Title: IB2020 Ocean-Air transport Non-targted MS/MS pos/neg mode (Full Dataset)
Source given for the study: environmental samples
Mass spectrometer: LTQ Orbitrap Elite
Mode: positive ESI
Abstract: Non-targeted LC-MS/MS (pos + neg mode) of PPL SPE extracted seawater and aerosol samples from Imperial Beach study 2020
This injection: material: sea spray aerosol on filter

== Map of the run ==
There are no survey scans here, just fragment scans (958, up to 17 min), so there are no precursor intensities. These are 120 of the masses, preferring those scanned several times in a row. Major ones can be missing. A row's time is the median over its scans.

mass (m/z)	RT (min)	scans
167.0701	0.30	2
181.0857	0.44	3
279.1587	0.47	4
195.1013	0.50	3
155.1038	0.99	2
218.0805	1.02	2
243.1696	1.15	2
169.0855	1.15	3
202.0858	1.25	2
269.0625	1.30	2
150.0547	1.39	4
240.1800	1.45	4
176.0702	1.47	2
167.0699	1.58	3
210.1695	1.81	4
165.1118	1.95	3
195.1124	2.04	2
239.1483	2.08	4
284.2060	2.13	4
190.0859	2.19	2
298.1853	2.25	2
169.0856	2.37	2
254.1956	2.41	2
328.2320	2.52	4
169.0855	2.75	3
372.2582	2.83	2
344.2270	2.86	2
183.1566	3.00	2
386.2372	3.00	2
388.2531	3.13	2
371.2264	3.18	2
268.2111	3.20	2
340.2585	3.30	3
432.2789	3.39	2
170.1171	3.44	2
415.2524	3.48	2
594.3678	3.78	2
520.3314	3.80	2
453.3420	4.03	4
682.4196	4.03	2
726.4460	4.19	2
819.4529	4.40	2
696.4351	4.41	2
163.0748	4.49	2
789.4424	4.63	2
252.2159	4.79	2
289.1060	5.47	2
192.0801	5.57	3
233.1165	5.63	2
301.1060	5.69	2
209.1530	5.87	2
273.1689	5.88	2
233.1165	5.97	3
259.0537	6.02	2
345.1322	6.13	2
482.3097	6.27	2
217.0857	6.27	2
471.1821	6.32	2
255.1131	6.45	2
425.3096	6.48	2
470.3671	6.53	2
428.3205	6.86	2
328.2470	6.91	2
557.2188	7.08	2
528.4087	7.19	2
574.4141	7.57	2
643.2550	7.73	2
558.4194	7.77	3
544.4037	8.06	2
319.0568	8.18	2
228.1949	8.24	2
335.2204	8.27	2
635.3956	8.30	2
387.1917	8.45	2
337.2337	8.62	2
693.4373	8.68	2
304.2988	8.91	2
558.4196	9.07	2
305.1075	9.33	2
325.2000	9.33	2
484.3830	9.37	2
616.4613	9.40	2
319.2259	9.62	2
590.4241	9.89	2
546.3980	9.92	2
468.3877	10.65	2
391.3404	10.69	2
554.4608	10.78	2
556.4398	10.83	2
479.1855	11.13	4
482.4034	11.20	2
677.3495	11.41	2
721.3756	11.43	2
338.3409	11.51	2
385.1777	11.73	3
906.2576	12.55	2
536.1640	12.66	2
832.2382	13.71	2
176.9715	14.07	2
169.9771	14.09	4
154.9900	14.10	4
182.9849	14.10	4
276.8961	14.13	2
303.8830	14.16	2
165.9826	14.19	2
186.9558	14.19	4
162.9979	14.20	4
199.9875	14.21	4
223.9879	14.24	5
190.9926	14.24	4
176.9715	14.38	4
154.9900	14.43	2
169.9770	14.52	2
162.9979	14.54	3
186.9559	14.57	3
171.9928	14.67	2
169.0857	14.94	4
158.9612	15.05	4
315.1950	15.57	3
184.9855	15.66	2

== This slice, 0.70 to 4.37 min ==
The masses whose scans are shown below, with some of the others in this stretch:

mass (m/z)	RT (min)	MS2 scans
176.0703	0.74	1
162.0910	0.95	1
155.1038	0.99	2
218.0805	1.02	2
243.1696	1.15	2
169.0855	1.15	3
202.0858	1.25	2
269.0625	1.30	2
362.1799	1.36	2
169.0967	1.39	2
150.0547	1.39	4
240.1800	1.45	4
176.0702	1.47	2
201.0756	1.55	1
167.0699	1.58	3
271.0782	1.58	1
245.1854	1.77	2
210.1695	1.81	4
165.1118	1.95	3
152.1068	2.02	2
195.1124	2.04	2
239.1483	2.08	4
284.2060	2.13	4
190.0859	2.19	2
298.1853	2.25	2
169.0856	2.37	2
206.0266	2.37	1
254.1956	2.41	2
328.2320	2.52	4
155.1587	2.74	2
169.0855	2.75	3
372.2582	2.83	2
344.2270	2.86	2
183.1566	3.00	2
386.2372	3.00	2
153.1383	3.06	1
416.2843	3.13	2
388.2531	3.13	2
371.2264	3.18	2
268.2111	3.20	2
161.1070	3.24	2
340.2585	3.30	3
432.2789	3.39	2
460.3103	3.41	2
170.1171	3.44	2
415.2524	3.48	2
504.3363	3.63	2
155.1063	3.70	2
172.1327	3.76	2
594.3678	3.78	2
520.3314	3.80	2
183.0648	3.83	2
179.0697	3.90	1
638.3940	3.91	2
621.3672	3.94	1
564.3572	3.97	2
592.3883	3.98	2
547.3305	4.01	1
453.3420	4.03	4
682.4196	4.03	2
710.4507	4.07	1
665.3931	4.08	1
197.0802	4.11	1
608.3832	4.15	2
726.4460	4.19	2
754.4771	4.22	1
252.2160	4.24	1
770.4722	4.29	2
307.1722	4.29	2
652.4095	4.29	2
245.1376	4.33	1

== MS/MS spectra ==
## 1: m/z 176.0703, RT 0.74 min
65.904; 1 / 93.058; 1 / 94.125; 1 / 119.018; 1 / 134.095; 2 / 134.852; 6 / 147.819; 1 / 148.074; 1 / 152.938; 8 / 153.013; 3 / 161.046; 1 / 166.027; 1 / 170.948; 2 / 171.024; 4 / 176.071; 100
Best ion formula, uncertain: C10H10NO2+. May be an in-source fragment.

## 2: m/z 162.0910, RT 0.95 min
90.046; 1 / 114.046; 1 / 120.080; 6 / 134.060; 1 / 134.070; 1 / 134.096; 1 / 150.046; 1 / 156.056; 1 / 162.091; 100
Likely formula C10H11NO ([M+H]+, ion C10H12NO+). Confidence 0.87.
Fragment ions: 114.046: C9H6+• | 120.080: C8H10N+ loss of C2H2O | 134.060: C8H8NO+ loss of C2H4 | 134.096: C9H12N+ loss of CO | 162.091: precursor
Ranked candidates for C10H11NO [M+H]+: 1,4-bis(ethenyl)-3H-azepin-2-one, C=CC1=CC=CN(C=C)C(=O)C1 (0.11) | 2,4-dimethyl-5-[(1Z)-penta-1,3,4-trienyl]-1,3-oxazole, C=C=CC=Cc1oc(C)nc1C (0.04) | 1,3,4,7-tetrahydrocyclohepta[b]pyridin-2-one, O=C1CCC2=C(C=CCC=C2)N1 (0.04) | 1-isocyanato-2,3,4-trimethylbenzene, Cc1ccc(N=C=O)c(C)c1C (0.03) | none of these (0.78)

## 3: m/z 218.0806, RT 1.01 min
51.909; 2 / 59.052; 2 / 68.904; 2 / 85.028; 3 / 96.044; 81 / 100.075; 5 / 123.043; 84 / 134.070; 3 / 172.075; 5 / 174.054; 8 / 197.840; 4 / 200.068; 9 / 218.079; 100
Composition C12H12NO3+; not identified further. Confidence 1.00.
Fragment ions: 96.044: C5H6NO+ loss of C7H6O2 | 123.043: C7H7O2+ loss of C5H5NO | 172.075: C11H10NO+ loss of CH2O2 | 174.054: C10H8NO2+ loss of C2H4O | 218.079: precursor

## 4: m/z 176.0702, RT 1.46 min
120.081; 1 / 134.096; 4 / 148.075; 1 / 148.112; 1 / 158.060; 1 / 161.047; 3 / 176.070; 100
Composition C10H10NO2+; not identified further. Confidence 0.93.
Fragment ions: 120.081: C8H10N+ loss of C2O2 | 148.075: C9H10NO+ loss of CO | 158.060: C10H8NO+ loss of H2O | 161.047: C9H7NO2+• | 176.070: precursor

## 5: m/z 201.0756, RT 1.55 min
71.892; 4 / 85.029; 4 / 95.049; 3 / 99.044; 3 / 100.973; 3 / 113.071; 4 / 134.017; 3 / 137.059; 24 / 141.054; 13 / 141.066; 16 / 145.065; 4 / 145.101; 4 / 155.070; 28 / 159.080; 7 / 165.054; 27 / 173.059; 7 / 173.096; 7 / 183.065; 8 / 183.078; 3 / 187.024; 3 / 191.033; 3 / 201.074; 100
Composition C9H13O5+; not identified further. Confidence 0.98.
Fragment ions: 85.029: C4H5O2+ loss of C5H8O3 | 95.049: C6H7O+ loss of C3H6O4 | 99.044: C5H7O2+ loss of C4H6O3 | 137.059: C8H9O2+ loss of CH2O2 + H2O | 141.054: C7H9O3+ loss of C2H4O2 | 155.070: C8H11O3+ loss of CH2O2 | 165.054: C9H9O3+ loss of 2 H2O | 183.065: C9H11O4+ loss of H2O | 201.074: precursor

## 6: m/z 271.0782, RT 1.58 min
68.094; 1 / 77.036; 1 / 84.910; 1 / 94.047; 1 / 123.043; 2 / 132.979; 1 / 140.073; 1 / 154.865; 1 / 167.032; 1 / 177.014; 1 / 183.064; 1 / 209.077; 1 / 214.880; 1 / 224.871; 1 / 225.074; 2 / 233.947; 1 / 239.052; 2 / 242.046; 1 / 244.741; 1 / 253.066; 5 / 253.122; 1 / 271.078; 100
Best ion formula, uncertain: C10H16NaO7+.

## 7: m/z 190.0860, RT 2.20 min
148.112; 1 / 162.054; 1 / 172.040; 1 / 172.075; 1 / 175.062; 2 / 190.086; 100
Likely formula C11H11NO2 ([M+H]+, ion C11H12NO2+). Confidence 0.89.
Fragment ions: 162.054: C9H8NO2+ loss of C2H4 | 172.075: C11H10NO+ loss of H2O | 175.062: C10H9NO2+• | 190.086: precursor

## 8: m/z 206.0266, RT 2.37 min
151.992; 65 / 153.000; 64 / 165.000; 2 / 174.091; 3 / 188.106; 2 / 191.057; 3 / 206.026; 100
Best ion formula, uncertain: C10H8NO2S+. Another ion of the same compound would help confirm this. Confidence 0.68.
Fragment ions: 151.992: C7H4O2S+• | 153.000: C7H5O2S+ loss of C3H3N | 206.026: precursor

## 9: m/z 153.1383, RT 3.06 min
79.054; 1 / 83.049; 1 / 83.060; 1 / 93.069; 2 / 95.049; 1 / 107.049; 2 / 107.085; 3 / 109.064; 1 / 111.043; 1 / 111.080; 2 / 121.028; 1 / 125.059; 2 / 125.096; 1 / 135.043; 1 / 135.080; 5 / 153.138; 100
Best ion formula, uncertain: C9H17N2+.

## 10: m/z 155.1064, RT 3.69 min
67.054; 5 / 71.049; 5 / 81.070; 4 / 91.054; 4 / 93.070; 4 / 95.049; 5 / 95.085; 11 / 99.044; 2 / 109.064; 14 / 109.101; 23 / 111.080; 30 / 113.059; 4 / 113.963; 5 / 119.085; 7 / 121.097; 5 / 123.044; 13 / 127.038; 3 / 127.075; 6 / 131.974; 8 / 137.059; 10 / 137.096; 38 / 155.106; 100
Composition C9H15O2+; not identified further. Confidence 1.00.
Fragment ions: 67.054: C5H7+ loss of C4H8O2 | 71.049: C4H7O+ loss of C5H8O | 81.070: C6H9+ loss of C3H6O2 | 91.054: C7H7+ | 93.070: C7H9+ loss of C2H6O2 | 95.049: C6H7O+ loss of C3H8O | 95.085: C7H11+ loss of C2H4O2 | 99.044: C5H7O2+ loss of C4H8 | 109.064: C7H9O+ loss of C2H6O | 109.101: C8H13+ loss of CH2O2 | 111.080: C7H11O+ loss of C2H4O | 113.059: C6H9O2+ loss of C3H6 | 119.085: C9H11+ loss of 2 H2O | 127.075: C7H11O2+ loss of C2H4 | 137.096: C9H13O+ loss of H2O | 155.106: precursor

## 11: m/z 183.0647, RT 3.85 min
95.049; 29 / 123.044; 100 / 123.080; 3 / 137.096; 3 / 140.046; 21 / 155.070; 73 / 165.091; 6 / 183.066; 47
Likely Syringaldehyde, COc1cc(C=O)cc(OC)c1O (C9H10O4, [M+H]+). Confidence 0.71.
Fragment ions: 95.049: C6H7O+ loss of C3H4O3 | 123.044: C7H7O2+ loss of C2H4O2 | 140.046: C7H8O3+• | 155.070: C8H11O3+ loss of CO | 183.066: precursor
Ranked candidates for C9H10O4 [M+H]+: Syringaldehyde, COc1cc(C=O)cc(OC)c1O (0.71) | none of these (0.29)

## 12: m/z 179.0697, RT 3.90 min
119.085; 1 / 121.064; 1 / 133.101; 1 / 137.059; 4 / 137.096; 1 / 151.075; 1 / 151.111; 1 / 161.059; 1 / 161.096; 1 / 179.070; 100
Likely formula C10H10O3 ([M+H]+, ion C10H11O3+). Confidence 0.90.
Fragment ions: 121.064: C8H9O+ loss of C2H2O2 | 137.059: C8H9O2+ loss of C2H2O | 151.075: C9H11O2+ loss of CO | 161.059: C10H9O2+ loss of H2O | 179.070: precursor

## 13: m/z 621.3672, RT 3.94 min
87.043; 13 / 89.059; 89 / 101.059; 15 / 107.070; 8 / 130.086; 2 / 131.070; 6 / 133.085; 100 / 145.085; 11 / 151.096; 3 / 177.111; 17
Best ion formula, uncertain: C27H57O15+. Confidence 0.89.
Fragment ions: 87.043: C4H7O2+ | 89.059: C4H9O2+ | 101.059: C5H9O2+ | 107.070: C4H11O3+ | 131.070: C6H11O3+ | 133.085: C6H13O3+ | 145.085: C7H13O3+ | 177.111: C8H17O4+

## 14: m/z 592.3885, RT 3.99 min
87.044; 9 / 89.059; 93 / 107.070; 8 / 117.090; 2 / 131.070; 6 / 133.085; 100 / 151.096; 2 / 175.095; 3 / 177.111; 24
Likely formula C26H54O13 ([M+NH4]+, ion C26H58NO13+). Confidence 0.77. Class: Organooxygen compounds.
Fragment ions: 87.044: C4H7O2+ | 89.059: C4H9O2+ | 107.070: C4H11O3+ | 131.070: C6H11O3+ | 133.085: C6H13O3+ | 177.111: C8H17O4+
Ranked candidates for C26H54O13 [M+NH4]+: CCOCCOCCOCCOCCOCCOCCOCCOCCOCCOCCOCCOCCO (0.43) | OCCOCCOCCOCCOCCOCCCCOCCOCCOCCOCCOCCOCCO (0.05) | none of these (0.52)

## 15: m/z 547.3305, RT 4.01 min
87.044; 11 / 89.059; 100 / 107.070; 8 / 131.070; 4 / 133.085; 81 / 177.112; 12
Likely dodecaethylene glycol, OCCOCCOCCOCCOCCOCCOCCOCCOCCOCCOCCOCCO (C24H50O13, [M+H]+). Confidence 0.84.
Fragment ions: 87.044: C4H7O2+ | 89.059: C4H9O2+ | 107.070: C4H11O3+ | 131.070: C6H11O3+ | 133.085: C6H13O3+ | 177.112: C8H17O4+
Ranked candidates for C24H50O13 [M+H]+: dodecaethylene glycol, OCCOCCOCCOCCOCCOCCOCCOCCOCCOCCOCCOCCO (0.84) | none of these (0.16)

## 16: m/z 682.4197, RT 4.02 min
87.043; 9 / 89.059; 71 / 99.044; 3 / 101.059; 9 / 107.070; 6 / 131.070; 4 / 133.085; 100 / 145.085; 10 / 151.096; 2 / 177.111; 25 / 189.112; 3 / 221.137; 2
Likely formula C29H60O16 ([M+NH4]+, ion C29H64NO16+). Confidence 0.79.
Fragment ions: 87.043: C4H7O2+ | 89.059: C4H9O2+ | 101.059: C5H9O2+ | 107.070: C4H11O3+ | 131.070: C6H11O3+ | 133.085: C6H13O3+ | 145.085: C7H13O3+ | 177.111: C8H17O4+
Ranked candidates for C29H60O16 [M+NH4]+: OCCOCCOCCOCCOCCOCCOCCOCC(O)COCCOCCOCCOCCOCCOCCO (in silico) (0.09) | COC(O)COCCOCCOCCOCCOCCOCCOCCOCCOCCOCCOCCOCCOCCO (0.05) | OCCOCCOCCOCCOCCOCCOCC(O)CC(O)COCCOCCOCCOCCOCCOCCO (in silico) (0.03) | none of these (0.83)

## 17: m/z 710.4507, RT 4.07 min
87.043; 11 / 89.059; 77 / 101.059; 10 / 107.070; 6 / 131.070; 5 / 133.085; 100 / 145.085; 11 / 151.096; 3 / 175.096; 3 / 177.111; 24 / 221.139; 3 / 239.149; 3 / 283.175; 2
Likely formula C31H64O16 ([M+NH4]+, ion C31H68NO16+). Confidence 0.84. Class: Organooxygen compounds.
Fragment ions: 87.043: C4H7O2+ | 89.059: C4H9O2+ | 101.059: C5H9O2+ | 107.070: C4H11O3+ | 131.070: C6H11O3+ | 133.085: C6H13O3+ | 145.085: C7H13O3+ | 177.111: C8H17O4+
Ranked candidates for C31H64O16 [M+NH4]+: COCCOCCOCCOCCOCCOCCOCCOCCOCCOCCOCCOCCOCCOCCOCCO (0.15) | OCCOCCOCCOCCOCCOCCOCCCOCCOCCOCCOCCOCCOCCOCCOCCO (in silico) (0.03) | CC(COCCOCCOCCOCCOCCOCCOCCO)OCCOCCOCCOCCOCCOCCOCCO (in silico) (0.03) | OCCOCCOCCOCCOCCOCCOCCOCCCOCCOCCOCCOCCOCCOCCOCCO (in silico) (0.03) | none of these (0.76)

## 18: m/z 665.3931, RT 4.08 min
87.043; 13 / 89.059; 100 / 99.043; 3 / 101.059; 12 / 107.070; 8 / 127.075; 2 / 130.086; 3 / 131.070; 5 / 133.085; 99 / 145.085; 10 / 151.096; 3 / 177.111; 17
Appears at about the same time as scan 16, and the two masses fit one molecule, C29H60O16, as [M+NH4]+ there and [M+H]+ here. So this ion is probably C29H61O16+.
Fragment ions: 87.043: C4H7O2+ | 89.059: C4H9O2+ | 101.059: C5H9O2+ | 107.070: C4H11O3+ | 131.070: C6H11O3+ | 133.085: C6H13O3+ | 145.085: C7H13O3+ | 177.111: C8H17O4+
Ranked candidates for C29H60O16 [M+H]+: OCCOCCOCCOCCOCCOCCOCCOCC(O)COCCOCCOCCOCCOCCOCCO (in silico) (0.05) | OCCOCCOCCOCCOCCOCCOCCOCCOCCOCCOCCOCCOCCOCC(O)CO (in silico) (0.03) | OCCOCCOCCOCCOCCOCCOCCOCOCCOCCOCCOCCOCCOCCOCCO (in silico) (0.03) | none of these (0.89)

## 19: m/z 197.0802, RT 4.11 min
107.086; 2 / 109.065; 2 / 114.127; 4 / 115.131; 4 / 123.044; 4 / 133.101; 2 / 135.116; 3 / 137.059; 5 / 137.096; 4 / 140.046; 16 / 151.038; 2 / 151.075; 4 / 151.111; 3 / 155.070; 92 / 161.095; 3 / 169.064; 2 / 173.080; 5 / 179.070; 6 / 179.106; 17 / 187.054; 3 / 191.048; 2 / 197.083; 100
Tentatively 3',5'-Dimethoxy-4'-hydroxyacetophenone, COc1cc(C(C)=O)cc(OC)c1O (C10H12O4, [M+H]+). Confidence 0.53.
Fragment ions: 123.044: C7H7O2+ loss of C3H6O2 | 137.059: C8H9O2+ loss of C2H4O2 | 140.046: C7H8O3+• | 151.075: C9H11O2+ loss of CH2O2 | 155.070: C8H11O3+ loss of C2H2O | 179.070: C10H11O3+ loss of H2O
Ranked candidates for C10H12O4 [M+H]+: 3',5'-Dimethoxy-4'-hydroxyacetophenone, COc1cc(C(C)=O)cc(OC)c1O (0.53) | 1-(3-hydroxy-4,5-dimethoxyphenyl)ethanone, COc1cc(C(C)=O)cc(O)c1OC (0.03) | none of these (0.44)

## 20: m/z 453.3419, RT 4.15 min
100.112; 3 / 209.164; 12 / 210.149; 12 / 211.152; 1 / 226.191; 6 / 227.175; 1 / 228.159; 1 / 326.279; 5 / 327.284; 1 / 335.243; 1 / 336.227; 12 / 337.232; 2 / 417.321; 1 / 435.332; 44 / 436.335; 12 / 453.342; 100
Tentatively O=C1CCCCC(=O)NCCCCCCNC(=O)CCCCC(=O)NCCCCCCN1 (C24H44N4O4, [M+H]+). Confidence 0.65.
Fragment ions: 100.112: C6H14N+ | 209.164: C12H21N2O+ | 210.149: C12H20NO2+ | 226.191: C12H24N3O+ | 326.279: C18H36N3O2+ loss of C6H9NO2 | 336.227: C18H30N3O3+ loss of C6H15NO | 435.332: C24H43N4O3+ loss of H2O | 453.342: precursor
Ranked candidates for C24H44N4O4 [M+H]+: O=C1CCCCC(=O)NCCCCCCNC(=O)CCCCC(=O)NCCCCCCN1 (0.65) | O=C1CCCCCNC(=O)CCCCCNC(=O)CCCCCNC(=O)CCCCCN1 (0.08) | none of these (0.27)

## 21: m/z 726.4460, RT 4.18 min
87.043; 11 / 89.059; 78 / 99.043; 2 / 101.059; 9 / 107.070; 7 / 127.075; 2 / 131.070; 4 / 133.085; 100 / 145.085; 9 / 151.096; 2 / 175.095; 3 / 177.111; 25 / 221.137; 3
Likely formula C31H64O17 ([M+NH4]+, ion C31H68NO17+). Confidence 0.81.
Fragment ions: 87.043: C4H7O2+ | 89.059: C4H9O2+ | 101.059: C5H9O2+ | 107.070: C4H11O3+ | 131.070: C6H11O3+ | 133.085: C6H13O3+ | 145.085: C7H13O3+ | 177.111: C8H17O4+
Ranked candidates for C31H64O17 [M+NH4]+: OCCOCCOCCOCCOCCOCCOCCOCC(O)COCCOCCOCCOCCOCCOCCOCCO (in silico) (0.07) | OCCOCCOCCOCCOCCOCCOCCOCCOCC(O)COCCOCCOCCOCCOCCOCCO (in silico) (0.03) | none of these (0.90)

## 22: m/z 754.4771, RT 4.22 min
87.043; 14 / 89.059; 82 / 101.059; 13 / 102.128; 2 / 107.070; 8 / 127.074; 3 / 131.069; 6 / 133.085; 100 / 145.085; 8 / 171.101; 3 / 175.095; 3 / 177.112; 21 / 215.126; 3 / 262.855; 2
[M+NH4]+ of C33H68O17; a weak lead is OCCCOCCOCCOCCOCCOCCOCCOCCOCCOCCOCCOCCOCCOCCOCCOCCO or something close to it. Confidence 0.51.
Fragment ions: 87.043: C4H7O2+ | 89.059: C4H9O2+ | 101.059: C5H9O2+ | 107.070: C4H11O3+ | 131.069: C6H11O3+ | 133.085: C6H13O3+ | 145.085: C7H13O3+ | 177.112: C8H17O4+

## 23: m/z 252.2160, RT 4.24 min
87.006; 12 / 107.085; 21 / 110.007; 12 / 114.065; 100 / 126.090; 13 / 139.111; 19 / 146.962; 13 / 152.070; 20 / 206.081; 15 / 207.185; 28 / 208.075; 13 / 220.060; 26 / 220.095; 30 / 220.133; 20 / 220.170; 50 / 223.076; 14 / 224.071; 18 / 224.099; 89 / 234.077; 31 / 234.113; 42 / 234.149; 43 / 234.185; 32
Best ion formula, uncertain: C12H30NO4+. This scan alone may not settle the call.

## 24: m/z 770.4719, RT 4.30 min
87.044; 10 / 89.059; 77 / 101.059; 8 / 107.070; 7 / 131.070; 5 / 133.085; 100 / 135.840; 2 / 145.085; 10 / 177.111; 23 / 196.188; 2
Likely formula C33H68O18 ([M+NH4]+, ion C33H72NO18+). Confidence 0.89.
Fragment ions: 87.044: C4H7O2+ | 89.059: C4H9O2+ | 101.059: C5H9O2+ | 107.070: C4H11O3+ | 131.070: C6H11O3+ | 133.085: C6H13O3+ | 145.085: C7H13O3+ | 177.111: C8H17O4+
Ranked candidates for C33H68O18 [M+NH4]+: OCCOCCOCCOCCOCCOCC(COCCOCCOCCOCCOCCO)OCCOCCOCCOCCOCCO (0.13) | none of these (0.87)

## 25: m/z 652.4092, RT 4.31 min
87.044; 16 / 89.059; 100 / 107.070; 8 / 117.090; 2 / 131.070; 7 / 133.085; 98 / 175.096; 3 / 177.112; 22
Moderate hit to HO-PEG14-OH, OCCOCCOCCOCCOCCOCCOCCOCCOCCOCCOCCOCCOCCOCCO; C28H58O15 as [M+NH4]+. The formula is firmer than the structure.
Fragment ions: 87.044: C4H7O2+ | 89.059: C4H9O2+ | 117.090: C6H13O2+ | 131.070: C6H11O3+ | 133.085: C6H13O3+ | 175.096: C8H15O4+ | 177.112: C8H17O4+

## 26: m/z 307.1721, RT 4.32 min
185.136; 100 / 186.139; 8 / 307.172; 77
Candidate ion formulas, none certain: C18H27O2S+, score 0.65. Top candidate: [M+H]+ of C18H26O2S. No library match.

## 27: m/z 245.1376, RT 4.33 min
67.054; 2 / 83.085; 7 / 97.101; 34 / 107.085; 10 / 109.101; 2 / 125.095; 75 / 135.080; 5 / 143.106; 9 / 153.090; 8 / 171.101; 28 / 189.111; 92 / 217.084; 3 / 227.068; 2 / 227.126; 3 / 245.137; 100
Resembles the [M+H]+ spectrum of Diethyl 2-methyl-3-oxosuccinate (CCOC(=O)C(=O)C(C)C(=O)OCC, m/z 203.0914); the precursor differs by +C3H6. 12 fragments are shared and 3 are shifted. Ion C12H21O5+, neutral C12H20O5. Treat the relationship as a lead only.
Fragment ions: 67.054: C5H7+ loss of C7H14O5 | 83.085: C6H11+ loss of C6H10O5 | 97.101: C7H13+ loss of C5H8O5 | 107.085: C8H11+ loss of C4H10O5 | 109.101: C8H13+ loss of C4H8O5 | 125.095: C8H13O+ loss of C4H8O4 | 135.080: C9H11O+ | 153.090: C9H13O2+ loss of C3H8O3 | 171.101: C9H15O3+ loss of C3H6O2 | 189.111: C9H17O4+ loss of C3H4O | 245.137: precursor

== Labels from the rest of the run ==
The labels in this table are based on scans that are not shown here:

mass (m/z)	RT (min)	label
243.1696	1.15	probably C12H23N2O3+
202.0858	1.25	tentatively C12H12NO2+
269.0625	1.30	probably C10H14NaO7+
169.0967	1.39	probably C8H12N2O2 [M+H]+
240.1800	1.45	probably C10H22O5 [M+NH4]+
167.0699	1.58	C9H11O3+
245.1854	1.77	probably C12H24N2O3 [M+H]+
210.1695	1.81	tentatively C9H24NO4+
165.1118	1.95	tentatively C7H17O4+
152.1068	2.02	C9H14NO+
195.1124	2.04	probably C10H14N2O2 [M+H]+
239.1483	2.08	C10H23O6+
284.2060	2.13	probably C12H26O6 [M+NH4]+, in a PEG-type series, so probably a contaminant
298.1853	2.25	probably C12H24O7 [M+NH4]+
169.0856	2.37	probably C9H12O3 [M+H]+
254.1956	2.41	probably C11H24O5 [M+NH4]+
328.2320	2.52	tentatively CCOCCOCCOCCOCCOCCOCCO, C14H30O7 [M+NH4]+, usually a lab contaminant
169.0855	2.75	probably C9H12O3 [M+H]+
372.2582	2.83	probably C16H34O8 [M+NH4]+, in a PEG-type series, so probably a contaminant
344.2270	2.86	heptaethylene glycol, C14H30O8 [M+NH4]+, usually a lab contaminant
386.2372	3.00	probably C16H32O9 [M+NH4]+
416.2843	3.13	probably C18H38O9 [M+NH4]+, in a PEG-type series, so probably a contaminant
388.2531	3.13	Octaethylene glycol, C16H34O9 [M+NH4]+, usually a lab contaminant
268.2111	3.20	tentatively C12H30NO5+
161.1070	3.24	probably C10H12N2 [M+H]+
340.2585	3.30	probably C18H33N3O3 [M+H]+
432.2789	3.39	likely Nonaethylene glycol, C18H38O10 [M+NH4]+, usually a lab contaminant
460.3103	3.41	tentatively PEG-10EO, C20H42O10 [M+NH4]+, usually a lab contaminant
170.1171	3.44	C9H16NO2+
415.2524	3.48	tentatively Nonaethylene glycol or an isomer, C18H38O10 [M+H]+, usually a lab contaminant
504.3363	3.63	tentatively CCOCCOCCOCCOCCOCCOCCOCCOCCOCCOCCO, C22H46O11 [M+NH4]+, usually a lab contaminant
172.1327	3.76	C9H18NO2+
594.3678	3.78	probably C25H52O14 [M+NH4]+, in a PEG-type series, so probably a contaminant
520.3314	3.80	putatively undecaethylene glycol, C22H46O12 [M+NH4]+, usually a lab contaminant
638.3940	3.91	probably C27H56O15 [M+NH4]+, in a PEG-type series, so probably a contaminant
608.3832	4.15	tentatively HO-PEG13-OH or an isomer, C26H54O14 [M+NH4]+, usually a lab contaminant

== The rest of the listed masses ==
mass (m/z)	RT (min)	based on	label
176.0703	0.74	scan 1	tentatively C10H10NO2+
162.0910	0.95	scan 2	probably C10H11NO [M+H]+
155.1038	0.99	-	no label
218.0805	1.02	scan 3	C12H12NO3+
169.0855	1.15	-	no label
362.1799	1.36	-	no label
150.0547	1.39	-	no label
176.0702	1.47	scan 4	C10H10NO2+
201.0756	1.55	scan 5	C9H13O5+
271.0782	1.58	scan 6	tentatively C10H16NaO7+
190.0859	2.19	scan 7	probably C11H11NO2 [M+H]+
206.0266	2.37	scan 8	tentatively C10H8NO2S+
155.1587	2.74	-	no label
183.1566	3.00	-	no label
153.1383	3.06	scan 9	tentatively C9H17N2+
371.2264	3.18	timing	probably [M+H]+ of the molecule that gives 388.2531 (Octaethylene glycol), usually a lab contaminant
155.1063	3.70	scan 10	C9H15O2+
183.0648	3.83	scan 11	likely Syringaldehyde, C9H10O4 [M+H]+
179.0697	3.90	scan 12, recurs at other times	probably C10H10O3 [M+H]+ (perhaps background, or a peak's tail)
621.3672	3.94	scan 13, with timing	probably [M+H]+ of the molecule that gives 638.3940 (C27H56O15), in a PEG-type series, so probably a contaminant
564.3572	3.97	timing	probably [M+NH4]+ of the molecule that gives 547.3305 (likely dodecaethylene glycol), usually a lab contaminant
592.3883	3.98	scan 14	probably C26H54O13 [M+NH4]+, in a PEG-type series, so probably a contaminant
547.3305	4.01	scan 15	likely dodecaethylene glycol, C24H50O13 [M+H]+, usually a lab contaminant
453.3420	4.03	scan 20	tentatively O=C1CCCCC(=O)NCCCCCCNC(=O)CCCCC(=O)NCCCCCCN1, C24H44N4O4 [M+H]+, usually a lab contaminant
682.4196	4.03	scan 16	probably C29H60O16 [M+NH4]+, in a PEG-type series, so probably a contaminant
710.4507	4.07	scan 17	probably C31H64O16 [M+NH4]+
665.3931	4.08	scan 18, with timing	probably [M+H]+ of the molecule that gives 682.4196 (C29H60O16), in a PEG-type series, so probably a contaminant
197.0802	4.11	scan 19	tentatively 3',5'-Dimethoxy-4'-hydroxyacetophenone, C10H12O4 [M+H]+
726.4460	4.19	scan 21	probably C31H64O17 [M+NH4]+, in a PEG-type series, so probably a contaminant
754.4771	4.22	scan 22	tentatively OCCCOCCOCCOCCOCCOCCOCCOCCOCCOCCOCCOCCOCCOCCOCCOCCO or an isomer, C33H68O17 [M+NH4]+, usually a lab contaminant
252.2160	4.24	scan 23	tentatively C12H30NO4+
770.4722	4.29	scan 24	probably C33H68O18 [M+NH4]+, in a PEG-type series, so probably a contaminant
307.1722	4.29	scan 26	no label
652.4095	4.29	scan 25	tentatively HO-PEG14-OH or an isomer, C28H58O15 [M+NH4]+, usually a lab contaminant
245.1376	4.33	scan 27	probably C12H20O5 [M+H]+

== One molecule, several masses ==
- At 3.13 min, 2 masses probably come from one molecule, Octaethylene glycol (C16H34O9), usually a lab contaminant: 388.2531 [M+NH4]+ and 371.2264 [M+H]+.
- At 3.91 min, 2 masses probably come from one molecule, C27H56O15, in a PEG-type series, so probably a contaminant: 638.3940 [M+NH4]+ and 621.3672 [M+H]+.
- At 4.01 min, 2 masses probably come from one molecule, likely dodecaethylene glycol (C24H50O13), usually a lab contaminant: 547.3305 [M+H]+ and 564.3572 [M+NH4]+.
- At 4.03 min, 2 masses probably come from one molecule, C29H60O16, in a PEG-type series, so probably a contaminant: 682.4196 [M+NH4]+ and 665.3931 [M+H]+.